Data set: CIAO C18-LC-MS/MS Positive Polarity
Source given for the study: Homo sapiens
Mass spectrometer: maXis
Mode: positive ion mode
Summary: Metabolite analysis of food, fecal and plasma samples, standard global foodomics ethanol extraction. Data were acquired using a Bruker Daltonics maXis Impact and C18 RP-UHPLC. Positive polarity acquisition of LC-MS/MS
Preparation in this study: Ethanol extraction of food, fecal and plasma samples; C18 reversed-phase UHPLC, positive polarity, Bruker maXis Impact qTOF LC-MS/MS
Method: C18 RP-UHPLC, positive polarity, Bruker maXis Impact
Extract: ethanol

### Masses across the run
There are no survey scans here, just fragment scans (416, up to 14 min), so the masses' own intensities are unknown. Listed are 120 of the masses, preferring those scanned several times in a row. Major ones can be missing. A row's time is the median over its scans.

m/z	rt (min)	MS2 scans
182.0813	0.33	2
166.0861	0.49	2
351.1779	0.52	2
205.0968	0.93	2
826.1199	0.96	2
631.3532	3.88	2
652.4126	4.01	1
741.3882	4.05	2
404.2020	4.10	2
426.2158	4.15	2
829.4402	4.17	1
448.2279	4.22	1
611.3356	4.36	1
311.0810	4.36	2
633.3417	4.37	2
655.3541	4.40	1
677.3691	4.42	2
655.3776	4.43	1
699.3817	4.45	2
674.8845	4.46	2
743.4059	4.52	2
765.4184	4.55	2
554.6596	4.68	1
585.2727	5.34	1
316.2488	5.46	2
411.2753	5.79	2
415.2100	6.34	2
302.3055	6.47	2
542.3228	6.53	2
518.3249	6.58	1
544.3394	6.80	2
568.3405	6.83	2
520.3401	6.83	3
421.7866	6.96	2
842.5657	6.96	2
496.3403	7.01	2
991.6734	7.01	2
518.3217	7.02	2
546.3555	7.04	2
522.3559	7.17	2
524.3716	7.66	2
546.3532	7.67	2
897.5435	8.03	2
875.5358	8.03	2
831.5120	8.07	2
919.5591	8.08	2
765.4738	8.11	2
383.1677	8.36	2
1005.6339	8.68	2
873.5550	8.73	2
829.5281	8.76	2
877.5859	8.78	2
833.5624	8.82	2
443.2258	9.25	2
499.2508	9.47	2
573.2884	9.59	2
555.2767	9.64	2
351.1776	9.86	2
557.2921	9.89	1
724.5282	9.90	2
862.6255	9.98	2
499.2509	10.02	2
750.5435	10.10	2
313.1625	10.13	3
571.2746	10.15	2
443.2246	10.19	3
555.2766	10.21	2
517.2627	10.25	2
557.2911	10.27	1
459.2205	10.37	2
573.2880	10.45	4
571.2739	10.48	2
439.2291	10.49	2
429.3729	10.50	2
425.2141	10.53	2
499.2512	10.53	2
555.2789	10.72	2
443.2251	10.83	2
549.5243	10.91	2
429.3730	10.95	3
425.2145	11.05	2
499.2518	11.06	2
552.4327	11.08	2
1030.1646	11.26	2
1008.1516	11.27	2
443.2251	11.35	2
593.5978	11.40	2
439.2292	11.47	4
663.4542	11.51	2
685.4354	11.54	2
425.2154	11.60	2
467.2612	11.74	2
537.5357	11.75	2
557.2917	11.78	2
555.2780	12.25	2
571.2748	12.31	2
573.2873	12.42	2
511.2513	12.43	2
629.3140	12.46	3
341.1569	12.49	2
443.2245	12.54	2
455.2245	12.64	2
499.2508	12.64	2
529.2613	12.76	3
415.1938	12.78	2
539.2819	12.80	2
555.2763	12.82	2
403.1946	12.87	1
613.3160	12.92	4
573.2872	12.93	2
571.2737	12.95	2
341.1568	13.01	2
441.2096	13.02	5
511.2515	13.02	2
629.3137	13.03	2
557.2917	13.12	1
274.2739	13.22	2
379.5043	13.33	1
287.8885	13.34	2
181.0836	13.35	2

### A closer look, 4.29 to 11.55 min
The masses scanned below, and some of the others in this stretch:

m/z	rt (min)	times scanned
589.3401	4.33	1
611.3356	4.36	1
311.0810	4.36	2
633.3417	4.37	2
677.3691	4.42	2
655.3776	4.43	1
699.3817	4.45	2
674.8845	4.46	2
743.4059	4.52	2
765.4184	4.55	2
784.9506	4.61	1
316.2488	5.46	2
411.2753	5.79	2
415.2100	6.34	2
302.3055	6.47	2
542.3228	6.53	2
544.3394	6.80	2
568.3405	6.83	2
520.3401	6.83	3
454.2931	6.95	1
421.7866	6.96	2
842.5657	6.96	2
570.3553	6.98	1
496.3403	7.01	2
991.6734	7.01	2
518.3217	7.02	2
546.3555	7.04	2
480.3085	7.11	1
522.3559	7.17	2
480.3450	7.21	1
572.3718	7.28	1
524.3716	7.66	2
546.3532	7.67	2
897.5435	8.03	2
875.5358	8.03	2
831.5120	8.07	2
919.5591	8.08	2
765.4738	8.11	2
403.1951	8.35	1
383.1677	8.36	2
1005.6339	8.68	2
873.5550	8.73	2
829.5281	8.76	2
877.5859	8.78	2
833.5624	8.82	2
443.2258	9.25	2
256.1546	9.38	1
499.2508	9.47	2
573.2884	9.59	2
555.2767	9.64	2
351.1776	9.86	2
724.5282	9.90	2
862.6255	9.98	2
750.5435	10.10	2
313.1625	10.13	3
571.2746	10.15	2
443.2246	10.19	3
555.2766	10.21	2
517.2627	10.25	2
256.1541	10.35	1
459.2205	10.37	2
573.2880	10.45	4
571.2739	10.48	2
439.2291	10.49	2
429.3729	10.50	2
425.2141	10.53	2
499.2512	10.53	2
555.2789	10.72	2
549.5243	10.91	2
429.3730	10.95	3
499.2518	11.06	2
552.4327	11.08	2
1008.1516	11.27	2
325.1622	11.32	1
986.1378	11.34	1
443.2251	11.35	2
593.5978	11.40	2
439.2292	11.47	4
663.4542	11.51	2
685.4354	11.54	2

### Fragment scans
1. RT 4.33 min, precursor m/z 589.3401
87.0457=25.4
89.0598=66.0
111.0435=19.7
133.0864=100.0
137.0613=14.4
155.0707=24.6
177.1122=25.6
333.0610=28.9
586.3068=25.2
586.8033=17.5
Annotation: Low-mass fragments fit 155.0707 C8H11O3+, 133.0864 C6H13O3+, 89.0598 C4H9O2+. Commonly read as 133.0864 (polyethylene glycol unit), 89.0598 (polyethylene glycol unit), though other structures fit.

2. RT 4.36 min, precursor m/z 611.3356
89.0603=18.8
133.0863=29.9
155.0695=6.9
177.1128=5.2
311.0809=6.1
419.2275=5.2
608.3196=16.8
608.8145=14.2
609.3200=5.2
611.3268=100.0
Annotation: Low-mass fragments fit 133.0863 C6H13O3+, 89.0603 C4H9O2+. Commonly read as 133.0863 (polyethylene glycol unit), 89.0603 (polyethylene glycol unit), though other structures fit.

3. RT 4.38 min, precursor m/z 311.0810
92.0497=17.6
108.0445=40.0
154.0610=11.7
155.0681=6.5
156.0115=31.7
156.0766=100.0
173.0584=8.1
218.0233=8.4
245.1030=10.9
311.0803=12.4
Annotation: Ion formula C12H15N4O4S+; adduct and structure open. (p = 1.00). Class: Benzene and substituted derivatives.
Assigned peaks:
92.0497 C6H6N+
108.0445 C6H6NO+
154.0610 C6H8N3O2+
156.0115 C6H6NO2S+
156.0766 C6H10N3O2+
218.0233 C6H8N3O4S+
245.1030 C12H13N4O2+
311.0803 precursor

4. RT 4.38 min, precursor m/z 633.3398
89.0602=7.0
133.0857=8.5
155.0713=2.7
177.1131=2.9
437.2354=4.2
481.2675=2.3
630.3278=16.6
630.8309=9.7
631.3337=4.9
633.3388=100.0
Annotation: Low-mass fragments fit 155.0713 C8H11O3+, 89.0602 C4H9O2+. Commonly read as 89.0602 (polyethylene glycol unit), though other structures fit.

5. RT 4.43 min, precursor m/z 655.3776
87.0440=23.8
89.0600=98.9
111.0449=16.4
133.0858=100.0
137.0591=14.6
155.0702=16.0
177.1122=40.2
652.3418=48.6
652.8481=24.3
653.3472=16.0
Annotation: Low-mass fragments fit 111.0449 C6H7O2+, 89.0600 C4H9O2+, 87.0440 C4H7O2+. Commonly read as 89.0600 (polyethylene glycol unit), though other structures fit.

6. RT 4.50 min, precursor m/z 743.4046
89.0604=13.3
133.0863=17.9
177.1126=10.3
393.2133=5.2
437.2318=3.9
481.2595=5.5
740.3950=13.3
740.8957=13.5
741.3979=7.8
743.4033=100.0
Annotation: Low-mass fragments fit 133.0863 C6H13O3+, 89.0604 C4H9O2+. Commonly read as 133.0863 (polyethylene glycol unit), 89.0604 (polyethylene glycol unit), though other structures fit.

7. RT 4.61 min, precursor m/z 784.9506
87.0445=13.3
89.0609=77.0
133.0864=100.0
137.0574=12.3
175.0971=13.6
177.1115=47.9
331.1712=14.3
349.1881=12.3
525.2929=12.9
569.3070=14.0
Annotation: Low-mass fragments fit 133.0864 C6H13O3+, 87.0445 C4H7O2+. Commonly read as 133.0864 (polyethylene glycol unit), though other structures fit.

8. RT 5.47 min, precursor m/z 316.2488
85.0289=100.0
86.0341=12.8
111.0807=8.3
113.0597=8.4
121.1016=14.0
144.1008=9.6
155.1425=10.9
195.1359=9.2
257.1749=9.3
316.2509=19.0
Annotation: Level 3: CAR 10:0 | C17H33NO4 | [M+H]+. Branching and the place of the chain on the backbone are not determined.
Assigned peaks:
85.0289 C4H5O2+
111.0807 C7H11O+
113.0597 C6H9O2+
121.1016 C9H13+
155.1425 C10H19O+
257.1749 C14H25O4+
316.2509 precursor

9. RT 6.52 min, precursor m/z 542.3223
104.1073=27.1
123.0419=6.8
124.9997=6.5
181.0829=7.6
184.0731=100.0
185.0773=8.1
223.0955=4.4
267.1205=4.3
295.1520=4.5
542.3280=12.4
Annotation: Fragments are those of a lysophosphatidylcholine. Mass fits LPC 20:5, C28H48NO7P, as [M+H]+. The chain is known only by its carbons and double bonds.
Assigned peaks:
104.1073 C5H14NO+
124.9997 C2H6O4P+
184.0731 C5H15NO4P+
542.3280 precursor

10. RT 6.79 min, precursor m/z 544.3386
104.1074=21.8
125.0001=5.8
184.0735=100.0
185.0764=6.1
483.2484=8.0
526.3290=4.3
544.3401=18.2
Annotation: [M+H]+ of LPC 20:4, C28H50NO7P (rule-based lipid annotation). Double-bond position and branching are not determined.
Assigned peaks:
104.1074 C5H14NO+
125.0001 C2H6O4P+
184.0735 C5H15NO4P+
526.3290 C28H49NO6P+
544.3401 precursor

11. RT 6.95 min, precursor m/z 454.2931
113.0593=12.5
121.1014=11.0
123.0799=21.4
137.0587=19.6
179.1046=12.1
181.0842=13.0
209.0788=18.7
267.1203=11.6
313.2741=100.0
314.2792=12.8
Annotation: Fragments are those of a lysophosphatidylethanolamine. Mass fits LPE 16:0, C21H44NO7P, as [M+H]+. Branching and the place of the chain on the backbone are not determined.
Assigned peaks:
113.0593 C6H9O2+
121.1014 C9H13+
313.2741 C19H37O3+

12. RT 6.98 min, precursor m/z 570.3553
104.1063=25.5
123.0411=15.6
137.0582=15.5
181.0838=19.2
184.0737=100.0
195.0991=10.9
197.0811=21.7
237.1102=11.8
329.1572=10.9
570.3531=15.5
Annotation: Lipid: LPC 22:5 (C30H52NO7P, [M+H]+).
Assigned peaks:
104.1063 C5H14NO+
184.0737 C5H15NO4P+
570.3531 precursor

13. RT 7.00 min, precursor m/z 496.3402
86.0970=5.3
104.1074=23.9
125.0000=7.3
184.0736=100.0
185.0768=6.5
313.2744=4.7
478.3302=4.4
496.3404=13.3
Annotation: LPC 16:0, C24H50NO7P, [M+H]+; lysophosphatidylcholine by its class-specific fragments. The spectrum gives chain length, not branching or attachment site.
Assigned peaks:
86.0970 C5H12N+
104.1074 C5H14NO+
125.0000 C2H6O4P+
184.0736 C5H15NO4P+
313.2744 C19H37O3+
478.3302 C24H49NO6P+
496.3404 precursor

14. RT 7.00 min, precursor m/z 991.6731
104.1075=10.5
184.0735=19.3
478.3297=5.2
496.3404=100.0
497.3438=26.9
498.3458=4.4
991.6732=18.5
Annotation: Appears at about the same time as scan 13, and the two masses fit one molecule, C24H50NO7P, as [M+H]+ there and [2M+H]+ here. So this ion is probably C48H101N2O14P2+.
Assigned peaks:
104.1075 C5H14NO+
184.0735 C5H15NO4P+
478.3297 C24H49NO6P+
496.3404 C24H51NO7P+
991.6732 precursor

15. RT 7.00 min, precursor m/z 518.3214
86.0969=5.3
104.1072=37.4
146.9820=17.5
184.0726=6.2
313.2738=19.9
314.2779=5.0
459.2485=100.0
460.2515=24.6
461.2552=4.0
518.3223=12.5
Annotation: Comes out with scan 13, and the two masses fit one molecule, C24H50NO7P, as [M+H]+ there and [M+Na]+ here. Level 3: C24H50NO7P | [M+Na]+ | LPC 16:0 or isomer. The spectrum gives chain length, not branching or attachment site.
Assigned peaks:
86.0969 C5H12N+
104.1072 C5H14NO+
146.9820 C2H5NaO4P+
313.2738 C19H37O3+
459.2485 C21H41NaO7P+
518.3223 precursor

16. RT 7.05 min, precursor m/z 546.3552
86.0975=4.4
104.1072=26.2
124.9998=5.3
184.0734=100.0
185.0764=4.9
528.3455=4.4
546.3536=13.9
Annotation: lysophosphatidylcholine; LPC 20:3; C28H52NO7P; [M+H]+. The chain is known only by its carbons and double bonds.
Assigned peaks:
86.0975 C5H12N+
104.1072 C5H14NO+
124.9998 C2H6O4P+
184.0734 C5H15NO4P+
528.3455 C28H51NO6P+
546.3536 precursor

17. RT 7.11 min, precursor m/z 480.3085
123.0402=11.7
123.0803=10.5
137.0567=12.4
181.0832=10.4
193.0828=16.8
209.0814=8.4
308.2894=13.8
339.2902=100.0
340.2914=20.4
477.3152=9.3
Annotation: lysophosphatidylethanolamine; LPE 18:1; C23H46NO7P; [M+H]+.
Assigned peaks:
339.2902 C21H39O3+

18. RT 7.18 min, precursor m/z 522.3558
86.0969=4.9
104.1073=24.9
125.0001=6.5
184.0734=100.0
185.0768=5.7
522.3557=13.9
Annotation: Level 3: LPC 18:1 | C26H52NO7P | [M+H]+.
Assigned peaks:
86.0969 C5H12N+
104.1073 C5H14NO+
125.0001 C2H6O4P+
184.0734 C5H15NO4P+
522.3557 precursor

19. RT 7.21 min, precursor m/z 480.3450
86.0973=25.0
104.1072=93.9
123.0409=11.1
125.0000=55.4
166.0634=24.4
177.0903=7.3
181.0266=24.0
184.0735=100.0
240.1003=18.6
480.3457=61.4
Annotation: C24H51NO6P+; most likely C24H50NO6P as [M+H]+. No structure assigned. (p = 0.95).
Assigned peaks:
86.0973 C5H12N+
104.1072 C5H14NO+
125.0000 C2H6O4P+
166.0634 C5H13NO3P+
181.0266 C5H10O5P+
184.0735 C5H15NO4P+
240.1003 C8H19NO5P+
480.3457 precursor

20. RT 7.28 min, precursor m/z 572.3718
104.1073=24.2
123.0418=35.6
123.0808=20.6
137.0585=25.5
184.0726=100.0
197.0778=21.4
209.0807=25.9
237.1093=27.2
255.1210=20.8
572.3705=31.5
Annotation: LPC 22:4, C30H54NO7P, [M+H]+; lysophosphatidylcholine by its class-specific fragments.
Assigned peaks:
104.1073 C5H14NO+
572.3705 precursor

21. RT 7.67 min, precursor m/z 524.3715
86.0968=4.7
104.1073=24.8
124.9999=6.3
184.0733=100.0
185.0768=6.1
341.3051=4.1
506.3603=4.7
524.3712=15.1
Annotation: lysophosphatidylcholine; LPC 18:0; C26H54NO7P; [M+H]+.
Assigned peaks:
86.0968 C5H12N+
104.1073 C5H14NO+
124.9999 C2H6O4P+
184.0733 C5H15NO4P+
341.3051 C21H41O3+
506.3603 C26H53NO6P+
524.3712 precursor

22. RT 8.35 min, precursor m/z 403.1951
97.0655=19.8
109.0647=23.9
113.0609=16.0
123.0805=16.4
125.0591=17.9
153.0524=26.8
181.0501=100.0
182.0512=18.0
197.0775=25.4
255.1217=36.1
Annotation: Low-mass fragments fit 97.0655 C6H9O+.

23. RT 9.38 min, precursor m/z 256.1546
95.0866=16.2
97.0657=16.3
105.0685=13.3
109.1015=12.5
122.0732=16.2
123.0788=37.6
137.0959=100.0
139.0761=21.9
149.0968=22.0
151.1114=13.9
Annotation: Ion formula C13H22NO4+; adduct and structure open. (p = 0.90).
Assigned peaks:
95.0866 C7H11+
97.0657 C6H9O+
109.1015 C8H13+
122.0732 C8H10O+•
137.0959 C9H13O+
139.0761 C8H11O2+
149.0968 C10H13O+
151.1114 C10H15O+

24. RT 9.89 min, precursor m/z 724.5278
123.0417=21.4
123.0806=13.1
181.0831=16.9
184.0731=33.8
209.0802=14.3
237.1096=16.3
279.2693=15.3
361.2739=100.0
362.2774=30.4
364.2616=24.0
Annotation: Ion formula C41H75NO7P+; adduct and structure open. (p = 0.99).
Assigned peaks:
184.0731 C5H15NO4P+
279.2693 C19H35O+
361.2739 C23H37O3+
364.2616 C18H39NO4P+

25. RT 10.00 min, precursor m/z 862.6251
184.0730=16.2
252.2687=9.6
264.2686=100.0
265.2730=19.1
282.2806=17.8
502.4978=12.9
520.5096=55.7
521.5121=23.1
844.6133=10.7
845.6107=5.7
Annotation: Level 3: C46H87NO13 | [M+H]+ | Hex2Cer 18:1;O2/16:0 or isomer. Double-bond positions are not determined.
Assigned peaks:
252.2687 C17H34N+
264.2686 C18H34N+
282.2806 C18H36NO+
502.4978 C34H64NO+
520.5096 C34H66NO2+
844.6133 C46H86NO12+

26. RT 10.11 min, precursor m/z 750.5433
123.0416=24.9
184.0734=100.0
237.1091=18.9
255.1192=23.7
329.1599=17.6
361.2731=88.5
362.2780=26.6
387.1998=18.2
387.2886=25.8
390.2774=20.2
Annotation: Ion formula C43H77NO7P+; adduct and structure open. (p = 0.99). Class: Glycerophospholipids.
Assigned peaks:
184.0734 C5H15NO4P+
361.2731 C23H37O3+
387.2886 C25H39O3+
390.2774 C20H41NO4P+

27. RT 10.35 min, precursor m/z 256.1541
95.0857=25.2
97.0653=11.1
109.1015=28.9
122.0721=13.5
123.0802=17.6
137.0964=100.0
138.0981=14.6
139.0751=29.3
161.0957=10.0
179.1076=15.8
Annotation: Ion formula C13H22NO4+; adduct and structure open. (p = 0.97).
Assigned peaks:
95.0857 C7H11+
97.0653 C6H9O+
109.1015 C8H13+
122.0721 C8H10O+•
137.0964 C9H13O+
139.0751 C8H11O2+
161.0957 C11H13O+
179.1076 C11H15O2+

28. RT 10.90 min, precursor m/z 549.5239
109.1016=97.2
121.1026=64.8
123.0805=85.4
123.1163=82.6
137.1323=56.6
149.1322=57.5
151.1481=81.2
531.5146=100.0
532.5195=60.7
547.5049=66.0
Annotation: Level 4: C36H69O3+.
Assigned peaks:
109.1016 C8H13+
123.1163 C9H15+
137.1323 C10H17+
149.1322 C11H17+
151.1481 C11H19+
531.5146 C36H67O2+

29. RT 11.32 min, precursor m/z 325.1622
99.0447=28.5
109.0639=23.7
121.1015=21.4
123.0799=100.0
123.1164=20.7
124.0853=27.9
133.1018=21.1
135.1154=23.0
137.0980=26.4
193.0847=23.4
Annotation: Ion formula probably C15H26NaO6+. The call may need more than this one scan. (p = 0.60).
Assigned peaks:
99.0447 C5H7O2+
121.1015 C9H13+
123.1164 C9H15+
133.1018 C10H13+
193.0847 C9H14NaO3+

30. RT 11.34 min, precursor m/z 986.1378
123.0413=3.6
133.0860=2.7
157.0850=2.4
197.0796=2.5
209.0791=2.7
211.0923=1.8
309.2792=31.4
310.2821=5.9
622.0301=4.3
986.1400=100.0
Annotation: Low-mass fragments fit 133.0860 C6H13O3+.

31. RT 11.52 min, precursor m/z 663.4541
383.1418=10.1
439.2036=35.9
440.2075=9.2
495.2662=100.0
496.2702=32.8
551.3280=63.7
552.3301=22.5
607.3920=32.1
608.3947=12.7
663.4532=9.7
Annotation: [M+H]+, C42H63O4P, CC(C)(C)c1ccc(OP(=O)(Oc2ccc(C(C)(C)C)cc2C(C)(C)C)Oc2ccc(C(C)(C)C)cc2C(C)(C)C)c(C(C)(C)C)c1, Tris(2,4-di-tert-butylphenyl)phosphate [level 2].
Assigned peaks:
383.1418 C22H24O4P+
439.2036 C26H32O4P+
495.2662 C30H40O4P+
551.3280 C34H48O4P+
607.3920 C38H56O4P+
663.4532 precursor

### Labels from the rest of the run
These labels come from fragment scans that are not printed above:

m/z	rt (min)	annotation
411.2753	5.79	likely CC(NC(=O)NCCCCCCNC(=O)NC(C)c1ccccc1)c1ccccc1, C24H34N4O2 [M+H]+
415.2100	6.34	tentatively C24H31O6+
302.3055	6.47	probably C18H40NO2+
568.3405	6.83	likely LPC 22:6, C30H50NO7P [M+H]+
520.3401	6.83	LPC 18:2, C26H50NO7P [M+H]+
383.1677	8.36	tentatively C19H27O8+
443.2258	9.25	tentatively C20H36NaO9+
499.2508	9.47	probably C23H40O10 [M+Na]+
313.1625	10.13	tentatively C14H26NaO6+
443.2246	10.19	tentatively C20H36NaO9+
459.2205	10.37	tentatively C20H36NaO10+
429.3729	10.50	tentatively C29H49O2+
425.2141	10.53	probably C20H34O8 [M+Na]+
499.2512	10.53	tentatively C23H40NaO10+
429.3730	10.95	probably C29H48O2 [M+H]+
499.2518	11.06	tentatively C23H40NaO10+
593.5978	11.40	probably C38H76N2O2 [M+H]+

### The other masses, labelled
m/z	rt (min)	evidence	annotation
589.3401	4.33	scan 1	unlabelled
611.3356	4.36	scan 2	unlabelled
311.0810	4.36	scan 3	C12H15N4O4S+
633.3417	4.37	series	likely an ethoxylated polymer, in a series with steps of C2H4O
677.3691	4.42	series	likely an ethoxylated polymer, in a series with steps of C2H4O
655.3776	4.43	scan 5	unlabelled
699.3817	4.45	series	likely an ethoxylated polymer, in a series with steps of C2H4O
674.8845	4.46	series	likely an ethoxylated polymer, in a series with steps of C2H4O
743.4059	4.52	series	likely an ethoxylated polymer, in a series with steps of C2H4O
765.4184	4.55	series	likely an ethoxylated polymer, in a series with steps of C2H4O
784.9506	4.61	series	likely an ethoxylated polymer, in a series with steps of C2H4O
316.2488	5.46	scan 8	CAR 10:0, C17H33NO4 [M+H]+
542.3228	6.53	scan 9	LPC 20:5, C28H48NO7P [M+H]+
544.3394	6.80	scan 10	LPC 20:4, C28H50NO7P [M+H]+
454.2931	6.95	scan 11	LPE 16:0, C21H44NO7P [M+H]+
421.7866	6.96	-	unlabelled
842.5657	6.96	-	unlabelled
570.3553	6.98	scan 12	LPC 22:5, C30H52NO7P [M+H]+
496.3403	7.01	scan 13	LPC 16:0, C24H50NO7P [M+H]+
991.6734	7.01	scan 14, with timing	probably [2M+H]+ of the molecule that gives 496.3403 (LPC 16:0)
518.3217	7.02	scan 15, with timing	probably [M+Na]+ of the molecule that gives 496.3403 (LPC 16:0)
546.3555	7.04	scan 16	LPC 20:3, C28H52NO7P [M+H]+
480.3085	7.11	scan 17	LPE 18:1, C23H46NO7P [M+H]+
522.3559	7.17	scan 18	LPC 18:1, C26H52NO7P [M+H]+
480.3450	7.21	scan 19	probably C24H50NO6P [M+H]+
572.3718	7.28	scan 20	LPC 22:4, C30H54NO7P [M+H]+
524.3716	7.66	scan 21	LPC 18:0, C26H54NO7P [M+H]+
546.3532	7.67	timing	probably [M+Na]+ of the molecule that gives 524.3716 (LPC 18:0)
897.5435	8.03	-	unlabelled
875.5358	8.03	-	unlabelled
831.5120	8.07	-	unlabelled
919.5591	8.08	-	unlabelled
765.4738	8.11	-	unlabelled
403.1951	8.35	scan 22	unlabelled
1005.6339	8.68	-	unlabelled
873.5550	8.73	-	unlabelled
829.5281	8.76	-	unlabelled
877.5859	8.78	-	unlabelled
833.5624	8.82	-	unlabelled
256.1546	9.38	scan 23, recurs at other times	C13H22NO4+ (perhaps background, or a peak's tail)
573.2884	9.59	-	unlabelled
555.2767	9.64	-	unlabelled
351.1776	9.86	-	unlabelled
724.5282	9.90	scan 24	C41H75NO7P+
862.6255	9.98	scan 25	tentatively Hex2Cer 18:1;O2/16:0 or an isomer, C46H87NO13 [M+H]+
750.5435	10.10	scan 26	C43H77NO7P+
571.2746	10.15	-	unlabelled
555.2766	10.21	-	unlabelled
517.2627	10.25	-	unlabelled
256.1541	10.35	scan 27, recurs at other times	C13H22NO4+ (perhaps background, or a peak's tail)
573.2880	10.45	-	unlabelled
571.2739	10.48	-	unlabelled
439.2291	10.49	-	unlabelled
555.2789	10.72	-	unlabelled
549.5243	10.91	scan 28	C36H69O3+
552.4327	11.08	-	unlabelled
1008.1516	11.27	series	likely an ethoxylated polymer, in a series with steps of C2H4O
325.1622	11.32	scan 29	tentatively C15H26NaO6+
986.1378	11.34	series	likely an ethoxylated polymer, in a series with steps of C2H4O
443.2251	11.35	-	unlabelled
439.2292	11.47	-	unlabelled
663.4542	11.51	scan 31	putatively Tris(2,4-di-tert-butylphenyl)phosphate, C42H63O4P [M+H]+, usually a lab contaminant
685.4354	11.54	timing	probably [M+Na]+ of the molecule that gives 663.4542 (putatively Tris(2,4-di-tert-butylphenyl)phosphate), usually a lab contaminant

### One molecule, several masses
- At 7.01 min, 3 masses probably come from one molecule, LPC 16:0 (C24H50NO7P): 496.3403 [M+H]+, 518.3217 [M+Na]+ and 991.6734 [2M+H]+.
- At 7.66 min, 2 masses probably come from one molecule, LPC 18:0 (C26H54NO7P): 524.3716 [M+H]+ and 546.3532 [M+Na]+.
- At 11.51 min, 2 masses probably come from one molecule, putatively Tris(2,4-di-tert-butylphenyl)phosphate (C42H63O4P), usually a lab contaminant: 663.4542 [M+H]+ and 685.4354 [M+Na]+.